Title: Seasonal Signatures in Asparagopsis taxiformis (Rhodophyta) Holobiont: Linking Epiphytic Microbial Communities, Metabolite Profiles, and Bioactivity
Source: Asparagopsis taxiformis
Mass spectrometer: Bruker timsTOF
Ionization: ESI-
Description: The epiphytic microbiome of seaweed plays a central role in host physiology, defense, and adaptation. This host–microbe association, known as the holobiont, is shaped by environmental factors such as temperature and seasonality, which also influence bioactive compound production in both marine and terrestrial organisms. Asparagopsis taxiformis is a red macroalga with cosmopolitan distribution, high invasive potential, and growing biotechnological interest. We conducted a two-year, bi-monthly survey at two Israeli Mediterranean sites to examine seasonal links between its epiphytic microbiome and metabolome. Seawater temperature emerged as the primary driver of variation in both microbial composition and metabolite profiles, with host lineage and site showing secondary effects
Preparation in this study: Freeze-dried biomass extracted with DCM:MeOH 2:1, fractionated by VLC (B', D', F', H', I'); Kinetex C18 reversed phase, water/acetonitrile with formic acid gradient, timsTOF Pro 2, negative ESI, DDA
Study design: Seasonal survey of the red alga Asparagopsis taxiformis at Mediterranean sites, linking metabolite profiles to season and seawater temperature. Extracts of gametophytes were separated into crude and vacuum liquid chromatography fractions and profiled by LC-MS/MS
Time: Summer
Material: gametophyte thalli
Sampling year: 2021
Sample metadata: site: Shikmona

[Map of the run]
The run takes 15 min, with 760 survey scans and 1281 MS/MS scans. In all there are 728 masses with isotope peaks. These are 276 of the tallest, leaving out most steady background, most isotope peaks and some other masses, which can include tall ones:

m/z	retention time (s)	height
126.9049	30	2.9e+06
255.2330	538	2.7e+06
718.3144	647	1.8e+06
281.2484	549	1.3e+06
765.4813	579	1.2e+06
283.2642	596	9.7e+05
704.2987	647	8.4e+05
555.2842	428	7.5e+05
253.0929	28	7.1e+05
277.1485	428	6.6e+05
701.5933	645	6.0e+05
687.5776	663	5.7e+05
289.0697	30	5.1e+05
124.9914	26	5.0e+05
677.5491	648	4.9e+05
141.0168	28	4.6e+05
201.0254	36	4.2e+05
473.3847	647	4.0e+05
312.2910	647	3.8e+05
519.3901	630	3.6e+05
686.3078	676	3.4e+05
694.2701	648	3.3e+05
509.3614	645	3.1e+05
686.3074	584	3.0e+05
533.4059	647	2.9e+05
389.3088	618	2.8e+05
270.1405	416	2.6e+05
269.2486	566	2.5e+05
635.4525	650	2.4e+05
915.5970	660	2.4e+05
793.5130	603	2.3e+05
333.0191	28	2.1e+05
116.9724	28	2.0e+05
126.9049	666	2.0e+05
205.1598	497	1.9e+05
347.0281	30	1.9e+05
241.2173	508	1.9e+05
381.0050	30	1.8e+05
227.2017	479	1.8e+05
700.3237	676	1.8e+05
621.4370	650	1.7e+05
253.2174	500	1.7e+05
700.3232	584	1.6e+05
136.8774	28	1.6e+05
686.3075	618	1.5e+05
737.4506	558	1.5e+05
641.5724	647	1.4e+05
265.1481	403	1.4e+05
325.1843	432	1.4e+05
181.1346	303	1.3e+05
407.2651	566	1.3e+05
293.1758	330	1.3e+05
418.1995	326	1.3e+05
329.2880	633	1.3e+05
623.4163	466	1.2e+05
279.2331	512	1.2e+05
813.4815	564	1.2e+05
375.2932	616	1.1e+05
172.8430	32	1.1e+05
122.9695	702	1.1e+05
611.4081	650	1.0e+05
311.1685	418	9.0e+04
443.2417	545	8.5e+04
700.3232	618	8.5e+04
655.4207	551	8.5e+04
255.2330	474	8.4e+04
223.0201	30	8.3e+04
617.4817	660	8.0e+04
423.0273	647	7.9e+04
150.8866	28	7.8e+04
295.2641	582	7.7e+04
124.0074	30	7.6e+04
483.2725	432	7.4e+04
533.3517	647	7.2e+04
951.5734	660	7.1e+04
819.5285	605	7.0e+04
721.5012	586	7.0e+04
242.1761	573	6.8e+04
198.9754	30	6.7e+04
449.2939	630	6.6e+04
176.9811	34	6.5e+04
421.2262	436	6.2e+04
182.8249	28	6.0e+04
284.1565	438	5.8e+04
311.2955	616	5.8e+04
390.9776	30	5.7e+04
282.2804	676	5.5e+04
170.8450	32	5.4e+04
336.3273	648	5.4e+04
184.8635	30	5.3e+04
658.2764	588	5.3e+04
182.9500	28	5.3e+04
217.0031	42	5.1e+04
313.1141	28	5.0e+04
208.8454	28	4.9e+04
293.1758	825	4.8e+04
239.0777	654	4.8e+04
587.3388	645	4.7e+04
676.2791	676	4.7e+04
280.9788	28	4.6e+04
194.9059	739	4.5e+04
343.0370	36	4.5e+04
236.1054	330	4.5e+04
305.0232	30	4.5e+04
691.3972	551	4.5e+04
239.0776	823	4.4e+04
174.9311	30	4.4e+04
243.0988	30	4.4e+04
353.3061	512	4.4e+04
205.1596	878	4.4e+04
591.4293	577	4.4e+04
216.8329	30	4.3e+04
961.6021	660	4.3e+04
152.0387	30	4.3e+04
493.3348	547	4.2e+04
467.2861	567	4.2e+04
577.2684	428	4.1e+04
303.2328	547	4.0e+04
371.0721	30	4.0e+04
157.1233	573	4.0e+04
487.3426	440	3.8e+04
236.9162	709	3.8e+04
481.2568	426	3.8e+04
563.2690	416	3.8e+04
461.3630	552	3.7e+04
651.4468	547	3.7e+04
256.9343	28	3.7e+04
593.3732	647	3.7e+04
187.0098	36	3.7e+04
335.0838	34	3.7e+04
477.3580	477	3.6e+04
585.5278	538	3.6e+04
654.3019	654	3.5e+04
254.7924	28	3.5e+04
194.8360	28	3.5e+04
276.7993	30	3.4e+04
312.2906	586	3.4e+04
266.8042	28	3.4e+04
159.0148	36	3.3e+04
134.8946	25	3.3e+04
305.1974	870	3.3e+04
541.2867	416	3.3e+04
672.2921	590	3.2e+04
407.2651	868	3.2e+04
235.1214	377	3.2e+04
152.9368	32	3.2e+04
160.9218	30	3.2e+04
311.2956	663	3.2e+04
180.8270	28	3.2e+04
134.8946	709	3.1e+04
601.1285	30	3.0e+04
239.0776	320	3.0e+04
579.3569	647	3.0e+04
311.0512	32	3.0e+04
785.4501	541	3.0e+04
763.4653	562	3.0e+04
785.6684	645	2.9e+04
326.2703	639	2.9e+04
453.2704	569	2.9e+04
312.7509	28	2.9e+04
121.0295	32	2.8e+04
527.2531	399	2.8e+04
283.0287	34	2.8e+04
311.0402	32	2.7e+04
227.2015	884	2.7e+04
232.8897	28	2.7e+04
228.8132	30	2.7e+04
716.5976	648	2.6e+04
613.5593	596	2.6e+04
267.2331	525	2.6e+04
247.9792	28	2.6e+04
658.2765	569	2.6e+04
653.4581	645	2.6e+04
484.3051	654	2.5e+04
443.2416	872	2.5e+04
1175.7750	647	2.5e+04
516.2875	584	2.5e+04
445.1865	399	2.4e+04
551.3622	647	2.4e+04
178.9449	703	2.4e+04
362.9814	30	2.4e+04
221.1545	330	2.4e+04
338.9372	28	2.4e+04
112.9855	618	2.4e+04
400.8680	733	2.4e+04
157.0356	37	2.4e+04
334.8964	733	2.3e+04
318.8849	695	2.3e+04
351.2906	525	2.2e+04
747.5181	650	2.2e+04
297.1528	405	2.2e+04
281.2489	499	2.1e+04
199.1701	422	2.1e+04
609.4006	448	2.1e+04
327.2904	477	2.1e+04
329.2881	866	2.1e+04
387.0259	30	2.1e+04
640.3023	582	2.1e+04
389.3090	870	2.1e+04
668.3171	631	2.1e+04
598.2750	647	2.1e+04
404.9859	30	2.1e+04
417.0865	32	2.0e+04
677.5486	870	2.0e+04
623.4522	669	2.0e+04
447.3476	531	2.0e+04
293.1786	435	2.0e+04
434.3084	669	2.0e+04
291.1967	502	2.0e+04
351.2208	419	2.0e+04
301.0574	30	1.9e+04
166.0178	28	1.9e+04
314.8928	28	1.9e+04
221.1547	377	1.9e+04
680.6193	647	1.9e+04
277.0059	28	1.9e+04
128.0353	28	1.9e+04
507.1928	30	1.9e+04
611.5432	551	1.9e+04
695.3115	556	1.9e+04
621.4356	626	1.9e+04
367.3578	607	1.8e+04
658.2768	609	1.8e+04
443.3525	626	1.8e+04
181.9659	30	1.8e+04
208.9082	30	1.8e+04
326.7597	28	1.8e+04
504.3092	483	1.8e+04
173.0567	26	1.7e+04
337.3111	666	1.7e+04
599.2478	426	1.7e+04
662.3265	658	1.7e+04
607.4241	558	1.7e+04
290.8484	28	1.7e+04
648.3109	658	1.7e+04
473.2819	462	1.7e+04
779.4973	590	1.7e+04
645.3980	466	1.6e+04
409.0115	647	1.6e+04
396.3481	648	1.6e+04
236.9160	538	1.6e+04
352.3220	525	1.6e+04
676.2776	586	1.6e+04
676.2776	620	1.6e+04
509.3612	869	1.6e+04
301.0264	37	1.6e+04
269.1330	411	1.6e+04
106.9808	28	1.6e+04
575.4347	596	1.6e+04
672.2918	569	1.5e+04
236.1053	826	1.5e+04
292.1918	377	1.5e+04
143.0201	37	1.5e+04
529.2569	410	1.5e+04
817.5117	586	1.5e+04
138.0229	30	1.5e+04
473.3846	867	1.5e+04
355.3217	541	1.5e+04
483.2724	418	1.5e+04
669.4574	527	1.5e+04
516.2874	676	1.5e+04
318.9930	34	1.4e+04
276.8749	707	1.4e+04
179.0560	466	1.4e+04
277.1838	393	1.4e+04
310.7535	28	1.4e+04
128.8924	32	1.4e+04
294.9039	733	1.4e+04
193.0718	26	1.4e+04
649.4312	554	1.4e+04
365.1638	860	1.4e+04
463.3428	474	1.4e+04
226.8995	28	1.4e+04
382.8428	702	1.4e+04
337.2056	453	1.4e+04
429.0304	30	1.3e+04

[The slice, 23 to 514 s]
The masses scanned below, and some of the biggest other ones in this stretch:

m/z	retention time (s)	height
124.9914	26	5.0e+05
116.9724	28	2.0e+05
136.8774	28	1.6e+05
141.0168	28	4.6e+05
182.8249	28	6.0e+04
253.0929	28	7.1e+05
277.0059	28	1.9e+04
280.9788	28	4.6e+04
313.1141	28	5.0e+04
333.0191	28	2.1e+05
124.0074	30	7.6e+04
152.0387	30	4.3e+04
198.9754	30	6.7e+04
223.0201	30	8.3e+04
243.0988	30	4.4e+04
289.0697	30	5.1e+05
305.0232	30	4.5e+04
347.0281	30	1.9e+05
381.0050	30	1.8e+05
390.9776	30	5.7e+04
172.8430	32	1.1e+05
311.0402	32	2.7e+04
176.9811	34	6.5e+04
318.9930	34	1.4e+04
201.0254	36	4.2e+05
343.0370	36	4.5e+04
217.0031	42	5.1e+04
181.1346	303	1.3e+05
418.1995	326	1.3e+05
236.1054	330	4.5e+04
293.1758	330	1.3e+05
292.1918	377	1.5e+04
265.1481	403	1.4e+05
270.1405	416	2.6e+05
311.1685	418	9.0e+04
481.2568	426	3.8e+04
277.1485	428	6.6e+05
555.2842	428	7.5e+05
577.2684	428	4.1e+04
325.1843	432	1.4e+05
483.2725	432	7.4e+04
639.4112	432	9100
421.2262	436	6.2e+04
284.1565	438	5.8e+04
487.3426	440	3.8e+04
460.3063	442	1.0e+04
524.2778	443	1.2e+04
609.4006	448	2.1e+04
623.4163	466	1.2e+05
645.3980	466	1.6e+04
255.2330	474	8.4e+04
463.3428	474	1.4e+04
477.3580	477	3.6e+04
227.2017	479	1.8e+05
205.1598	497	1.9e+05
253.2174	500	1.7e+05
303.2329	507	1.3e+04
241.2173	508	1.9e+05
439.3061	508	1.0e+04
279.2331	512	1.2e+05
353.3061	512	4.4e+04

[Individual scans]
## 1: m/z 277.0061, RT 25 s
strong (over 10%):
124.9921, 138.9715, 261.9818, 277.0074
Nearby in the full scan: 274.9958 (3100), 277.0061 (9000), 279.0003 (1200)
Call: Tentative composition C6H13O8S2-. Confidence 0.57.
Peaks:
  m/z 277.0074 C6H13O8S2- precursor
  m/z 138.9715 C2H3O5S- loss of C4H10O3S
  m/z 124.9921 C2H5O4S- loss of C4H8O4S
Possible structures for C6H14O8S2 [M-H]- (probability):
  2-ethoxysulfonyloxyethyl ethyl sulfate, CCOS(=O)(=O)OCCOS(=O)(=O)OCC, p=0.12
  O=S(=O)(CCO)OCCOS(=O)(=O)CCO (in silico), p=0.03
  something else, p=0.85

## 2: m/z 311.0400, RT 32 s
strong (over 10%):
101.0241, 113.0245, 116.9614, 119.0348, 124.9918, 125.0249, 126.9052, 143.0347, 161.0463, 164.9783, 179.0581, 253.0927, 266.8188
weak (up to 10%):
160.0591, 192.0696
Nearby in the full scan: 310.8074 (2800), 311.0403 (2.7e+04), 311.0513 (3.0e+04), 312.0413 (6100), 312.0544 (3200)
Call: Formula: undetermined. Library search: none. The spectrum may be mixed.

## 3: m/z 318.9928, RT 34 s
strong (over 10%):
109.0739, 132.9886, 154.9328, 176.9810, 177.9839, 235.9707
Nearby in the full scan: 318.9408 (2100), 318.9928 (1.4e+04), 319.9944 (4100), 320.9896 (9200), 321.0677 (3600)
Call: Reads as inorganic or metal-containing ion. Confidence 0.80.

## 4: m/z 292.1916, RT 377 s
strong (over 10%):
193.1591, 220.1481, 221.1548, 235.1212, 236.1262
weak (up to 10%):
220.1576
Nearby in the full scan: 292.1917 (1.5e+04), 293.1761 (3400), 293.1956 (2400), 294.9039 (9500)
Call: Likely formula C17H27NO3 ([M-H]-, ion C17H26NO3-). Confidence 0.97.
Peaks:
  m/z 235.1212 C13H17NO3-•
  m/z 221.1548 C14H21O2- loss of C3H5NO
  m/z 193.1591 C13H21O- loss of C4H5NO2

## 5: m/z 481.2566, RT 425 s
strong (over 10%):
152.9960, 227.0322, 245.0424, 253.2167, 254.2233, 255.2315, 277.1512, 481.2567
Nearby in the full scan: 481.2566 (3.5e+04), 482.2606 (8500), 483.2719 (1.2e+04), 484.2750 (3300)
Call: [M-H]- of LPG 16:1, C22H43O9P (rule-based lipid annotation).
Peaks:
  m/z 481.2567 C22H42O9P- precursor
  m/z 253.2167 C16H29O2-
  m/z 245.0424 C6H14O8P-
  m/z 227.0322 C6H12O7P-
  m/z 152.9960 C3H6O5P-

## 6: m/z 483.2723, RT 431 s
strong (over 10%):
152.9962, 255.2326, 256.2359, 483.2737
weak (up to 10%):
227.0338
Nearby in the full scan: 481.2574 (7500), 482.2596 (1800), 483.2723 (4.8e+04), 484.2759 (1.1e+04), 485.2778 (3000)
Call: Lipid: LPG 16:0 (C22H45O9P, [M-H]-).
Peaks:
  m/z 483.2737 C22H44O9P- precursor
  m/z 255.2326 C16H31O2-
  m/z 152.9962 C3H6O5P-

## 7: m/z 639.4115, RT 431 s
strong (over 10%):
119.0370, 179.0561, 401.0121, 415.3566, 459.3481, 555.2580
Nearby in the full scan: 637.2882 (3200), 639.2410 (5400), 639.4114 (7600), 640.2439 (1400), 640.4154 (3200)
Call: Tentative composition C35H59O10-. Confidence 0.75.
Peaks:
  m/z 459.3481 C29H47O4- loss of C6H12O6
  m/z 179.0561 C6H11O6-

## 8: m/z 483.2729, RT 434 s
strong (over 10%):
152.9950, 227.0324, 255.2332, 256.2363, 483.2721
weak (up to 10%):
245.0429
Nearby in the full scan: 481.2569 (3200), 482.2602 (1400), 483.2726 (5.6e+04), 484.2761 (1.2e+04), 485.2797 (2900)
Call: lysophosphatidylglycerol; LPG 16:0; C22H45O9P; [M-H]-. Branching and the place of the chain on the backbone are not determined.
Peaks:
  m/z 483.2721 C22H44O9P- precursor
  m/z 255.2332 C16H31O2-
  m/z 245.0429 C6H14O8P-
  m/z 227.0324 C6H12O7P-
  m/z 152.9950 C3H6O5P-

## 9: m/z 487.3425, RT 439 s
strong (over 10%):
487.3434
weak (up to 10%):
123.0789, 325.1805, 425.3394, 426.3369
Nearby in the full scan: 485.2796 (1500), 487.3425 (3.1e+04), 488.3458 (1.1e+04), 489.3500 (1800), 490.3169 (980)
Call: Composition C30H47O5-; not identified further. A better scan would help confirm this.

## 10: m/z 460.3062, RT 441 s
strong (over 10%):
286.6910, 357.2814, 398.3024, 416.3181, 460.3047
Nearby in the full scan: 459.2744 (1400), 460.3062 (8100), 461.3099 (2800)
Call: Tentative composition C27H42NO5-. Confidence 0.88.
Peaks:
  m/z 460.3047 C27H42NO5- precursor
  m/z 416.3181 C26H42NO3- loss of CO2
  m/z 357.2814 C24H37O2- loss of C3H5NO3

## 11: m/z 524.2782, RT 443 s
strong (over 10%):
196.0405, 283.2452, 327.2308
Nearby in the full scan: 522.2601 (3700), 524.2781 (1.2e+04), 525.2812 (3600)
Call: Composition C27H43NO7P-; not identified further. Confidence 0.99.
Peaks:
  m/z 327.2308 C15H36O5P- loss of C12H7NO2

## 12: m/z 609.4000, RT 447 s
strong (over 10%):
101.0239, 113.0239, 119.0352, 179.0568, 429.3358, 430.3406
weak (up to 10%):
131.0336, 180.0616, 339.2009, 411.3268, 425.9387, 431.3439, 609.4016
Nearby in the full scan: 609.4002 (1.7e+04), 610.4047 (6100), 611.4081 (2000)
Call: Tentative composition C34H57O9-. Confidence 0.54.
Peaks:
  m/z 609.4016 C34H57O9- precursor
  m/z 429.3358 C28H45O3- loss of C6H12O6
  m/z 411.3268 C28H43O2- loss of C6H14O7
  m/z 179.0568 C6H11O6-
  m/z 119.0352 C4H7O4-
  m/z 113.0239 C5H5O3-
  m/z 101.0239 C4H5O3-

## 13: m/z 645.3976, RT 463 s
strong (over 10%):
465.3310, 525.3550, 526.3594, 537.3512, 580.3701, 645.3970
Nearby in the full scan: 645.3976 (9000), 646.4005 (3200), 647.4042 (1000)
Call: Candidate ion formulas, none certain: C32H57N2O11-, score 0.34. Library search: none.

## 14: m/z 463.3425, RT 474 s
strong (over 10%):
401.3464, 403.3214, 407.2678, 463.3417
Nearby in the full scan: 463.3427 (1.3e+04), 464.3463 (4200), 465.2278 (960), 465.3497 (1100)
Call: Composition C28H47O5-; not identified further. A better scan would help confirm this.

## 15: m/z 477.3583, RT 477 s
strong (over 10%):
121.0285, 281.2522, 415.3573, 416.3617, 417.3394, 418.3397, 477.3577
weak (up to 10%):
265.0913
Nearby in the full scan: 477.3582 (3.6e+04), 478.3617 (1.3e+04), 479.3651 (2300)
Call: Composition C29H49O5-; not identified further. A better scan would help confirm this.

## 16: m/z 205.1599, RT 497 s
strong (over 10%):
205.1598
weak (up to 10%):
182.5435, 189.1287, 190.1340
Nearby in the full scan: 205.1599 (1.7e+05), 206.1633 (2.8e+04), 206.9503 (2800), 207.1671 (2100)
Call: Tentatively 2,4-di-tert-Butylphenol, CC(C)(C)c1ccc(O)c(C(C)(C)C)c1 (C14H22O, [M-H]-).

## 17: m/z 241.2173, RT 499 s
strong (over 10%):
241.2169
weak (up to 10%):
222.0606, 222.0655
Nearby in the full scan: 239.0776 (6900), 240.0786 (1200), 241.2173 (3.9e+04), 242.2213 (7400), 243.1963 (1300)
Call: Tentative composition C15H29O2-. A better scan would help confirm this.

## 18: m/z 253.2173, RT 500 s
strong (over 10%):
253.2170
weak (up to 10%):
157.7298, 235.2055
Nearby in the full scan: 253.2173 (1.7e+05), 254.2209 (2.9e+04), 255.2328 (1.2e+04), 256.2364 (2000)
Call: Composition C16H29O2-; not identified further. A better scan would help confirm this.

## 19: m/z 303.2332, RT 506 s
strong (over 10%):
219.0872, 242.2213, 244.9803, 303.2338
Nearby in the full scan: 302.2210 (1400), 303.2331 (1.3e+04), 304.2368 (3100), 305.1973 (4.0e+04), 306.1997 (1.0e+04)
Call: Composition C20H31O2-; not identified further. A better scan would help confirm this. Some main peaks are unassigned, so the spectrum may be mixed.

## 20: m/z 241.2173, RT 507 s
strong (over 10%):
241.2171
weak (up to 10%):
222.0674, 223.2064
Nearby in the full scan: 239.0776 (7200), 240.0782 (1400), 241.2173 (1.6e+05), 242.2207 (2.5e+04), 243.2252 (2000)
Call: Likely formula C15H30O2 ([M-H]-, ion C15H29O2-).

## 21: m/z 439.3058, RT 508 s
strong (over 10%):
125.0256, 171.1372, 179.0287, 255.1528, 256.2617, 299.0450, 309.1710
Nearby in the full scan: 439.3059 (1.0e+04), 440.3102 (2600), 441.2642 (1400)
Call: Tentative composition C25H43O6-. A better scan would help confirm this. Some main peaks are unassigned, so the spectrum may be mixed.

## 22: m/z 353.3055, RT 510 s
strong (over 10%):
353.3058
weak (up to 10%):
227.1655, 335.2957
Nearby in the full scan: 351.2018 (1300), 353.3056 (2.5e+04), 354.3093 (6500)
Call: Likely formula C22H42O3 ([M-H]-, ion C22H41O3-). Confidence 0.83.
Peaks:
  m/z 353.3058 C22H41O3- precursor
  m/z 335.2957 C22H39O2- loss of H2O
  m/z 227.1655 C13H23O3- loss of C9H18

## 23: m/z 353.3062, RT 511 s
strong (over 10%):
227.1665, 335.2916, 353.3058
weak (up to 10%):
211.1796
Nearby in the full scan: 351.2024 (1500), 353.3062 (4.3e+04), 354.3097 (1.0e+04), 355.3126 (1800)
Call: Composition C22H41O3-; not identified further. A better scan would help confirm this.

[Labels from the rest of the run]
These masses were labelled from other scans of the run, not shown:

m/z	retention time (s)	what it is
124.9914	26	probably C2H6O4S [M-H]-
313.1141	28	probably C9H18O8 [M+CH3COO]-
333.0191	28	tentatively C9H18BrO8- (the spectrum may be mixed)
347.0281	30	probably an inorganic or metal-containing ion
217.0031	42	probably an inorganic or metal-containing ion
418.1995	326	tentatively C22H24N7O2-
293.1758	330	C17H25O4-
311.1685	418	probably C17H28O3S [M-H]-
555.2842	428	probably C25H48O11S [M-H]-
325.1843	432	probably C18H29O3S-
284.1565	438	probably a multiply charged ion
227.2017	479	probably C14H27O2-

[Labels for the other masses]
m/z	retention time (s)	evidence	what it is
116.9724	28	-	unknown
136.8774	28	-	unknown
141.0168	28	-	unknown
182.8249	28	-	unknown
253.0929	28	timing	probably [M-H]- of the molecule that gives 313.1141 (C9H18O8)
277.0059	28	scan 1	tentatively C6H13O8S2-
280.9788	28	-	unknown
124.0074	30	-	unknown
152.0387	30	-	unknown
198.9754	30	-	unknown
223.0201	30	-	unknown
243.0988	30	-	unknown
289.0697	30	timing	probably [M+Cl]- of the molecule that gives 313.1141 (C9H18O8)
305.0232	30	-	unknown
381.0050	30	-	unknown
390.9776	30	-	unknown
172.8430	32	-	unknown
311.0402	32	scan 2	unknown
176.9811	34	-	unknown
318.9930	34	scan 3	probably an inorganic or metal-containing ion
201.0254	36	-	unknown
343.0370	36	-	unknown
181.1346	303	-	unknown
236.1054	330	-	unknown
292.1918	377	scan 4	probably C17H27NO3 [M-H]-
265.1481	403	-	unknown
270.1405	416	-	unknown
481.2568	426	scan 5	LPG 16:1, C22H43O9P [M-H]-
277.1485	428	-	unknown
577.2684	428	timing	probably [M+Na-2H]- of the molecule that gives 555.2842 (C25H48O11S)
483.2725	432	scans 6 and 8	LPG 16:0, C22H45O9P [M-H]-
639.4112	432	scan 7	tentatively C35H59O10-
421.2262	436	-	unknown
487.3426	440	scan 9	probably C30H47O5-
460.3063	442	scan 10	tentatively C27H42NO5-
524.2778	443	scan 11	C27H43NO7P-
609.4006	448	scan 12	tentatively C34H57O9-
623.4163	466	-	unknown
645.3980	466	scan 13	unknown
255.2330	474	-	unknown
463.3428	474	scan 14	probably C28H47O5-
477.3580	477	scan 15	probably C29H49O5-
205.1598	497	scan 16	tentatively 2,4-di-tert-Butylphenol, C14H22O [M-H]-, usually a lab contaminant
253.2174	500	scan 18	probably C16H29O2-
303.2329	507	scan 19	probably C20H31O2- (the spectrum may be mixed)
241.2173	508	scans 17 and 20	probably C15H30O2 [M-H]-
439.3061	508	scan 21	tentatively C25H43O6- (the spectrum may be mixed)
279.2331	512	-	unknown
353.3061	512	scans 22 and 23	probably C22H42O3 [M-H]-

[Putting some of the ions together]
- At 28 s, 3 masses probably come from one molecule, C9H18O8: 313.1141 [M+CH3COO]-, 253.0929 [M-H]- and 289.0697 [M+Cl]-.
- At 428 s, 2 masses probably come from one molecule, C25H48O11S: 555.2842 [M-H]- and 577.2684 [M+Na-2H]-.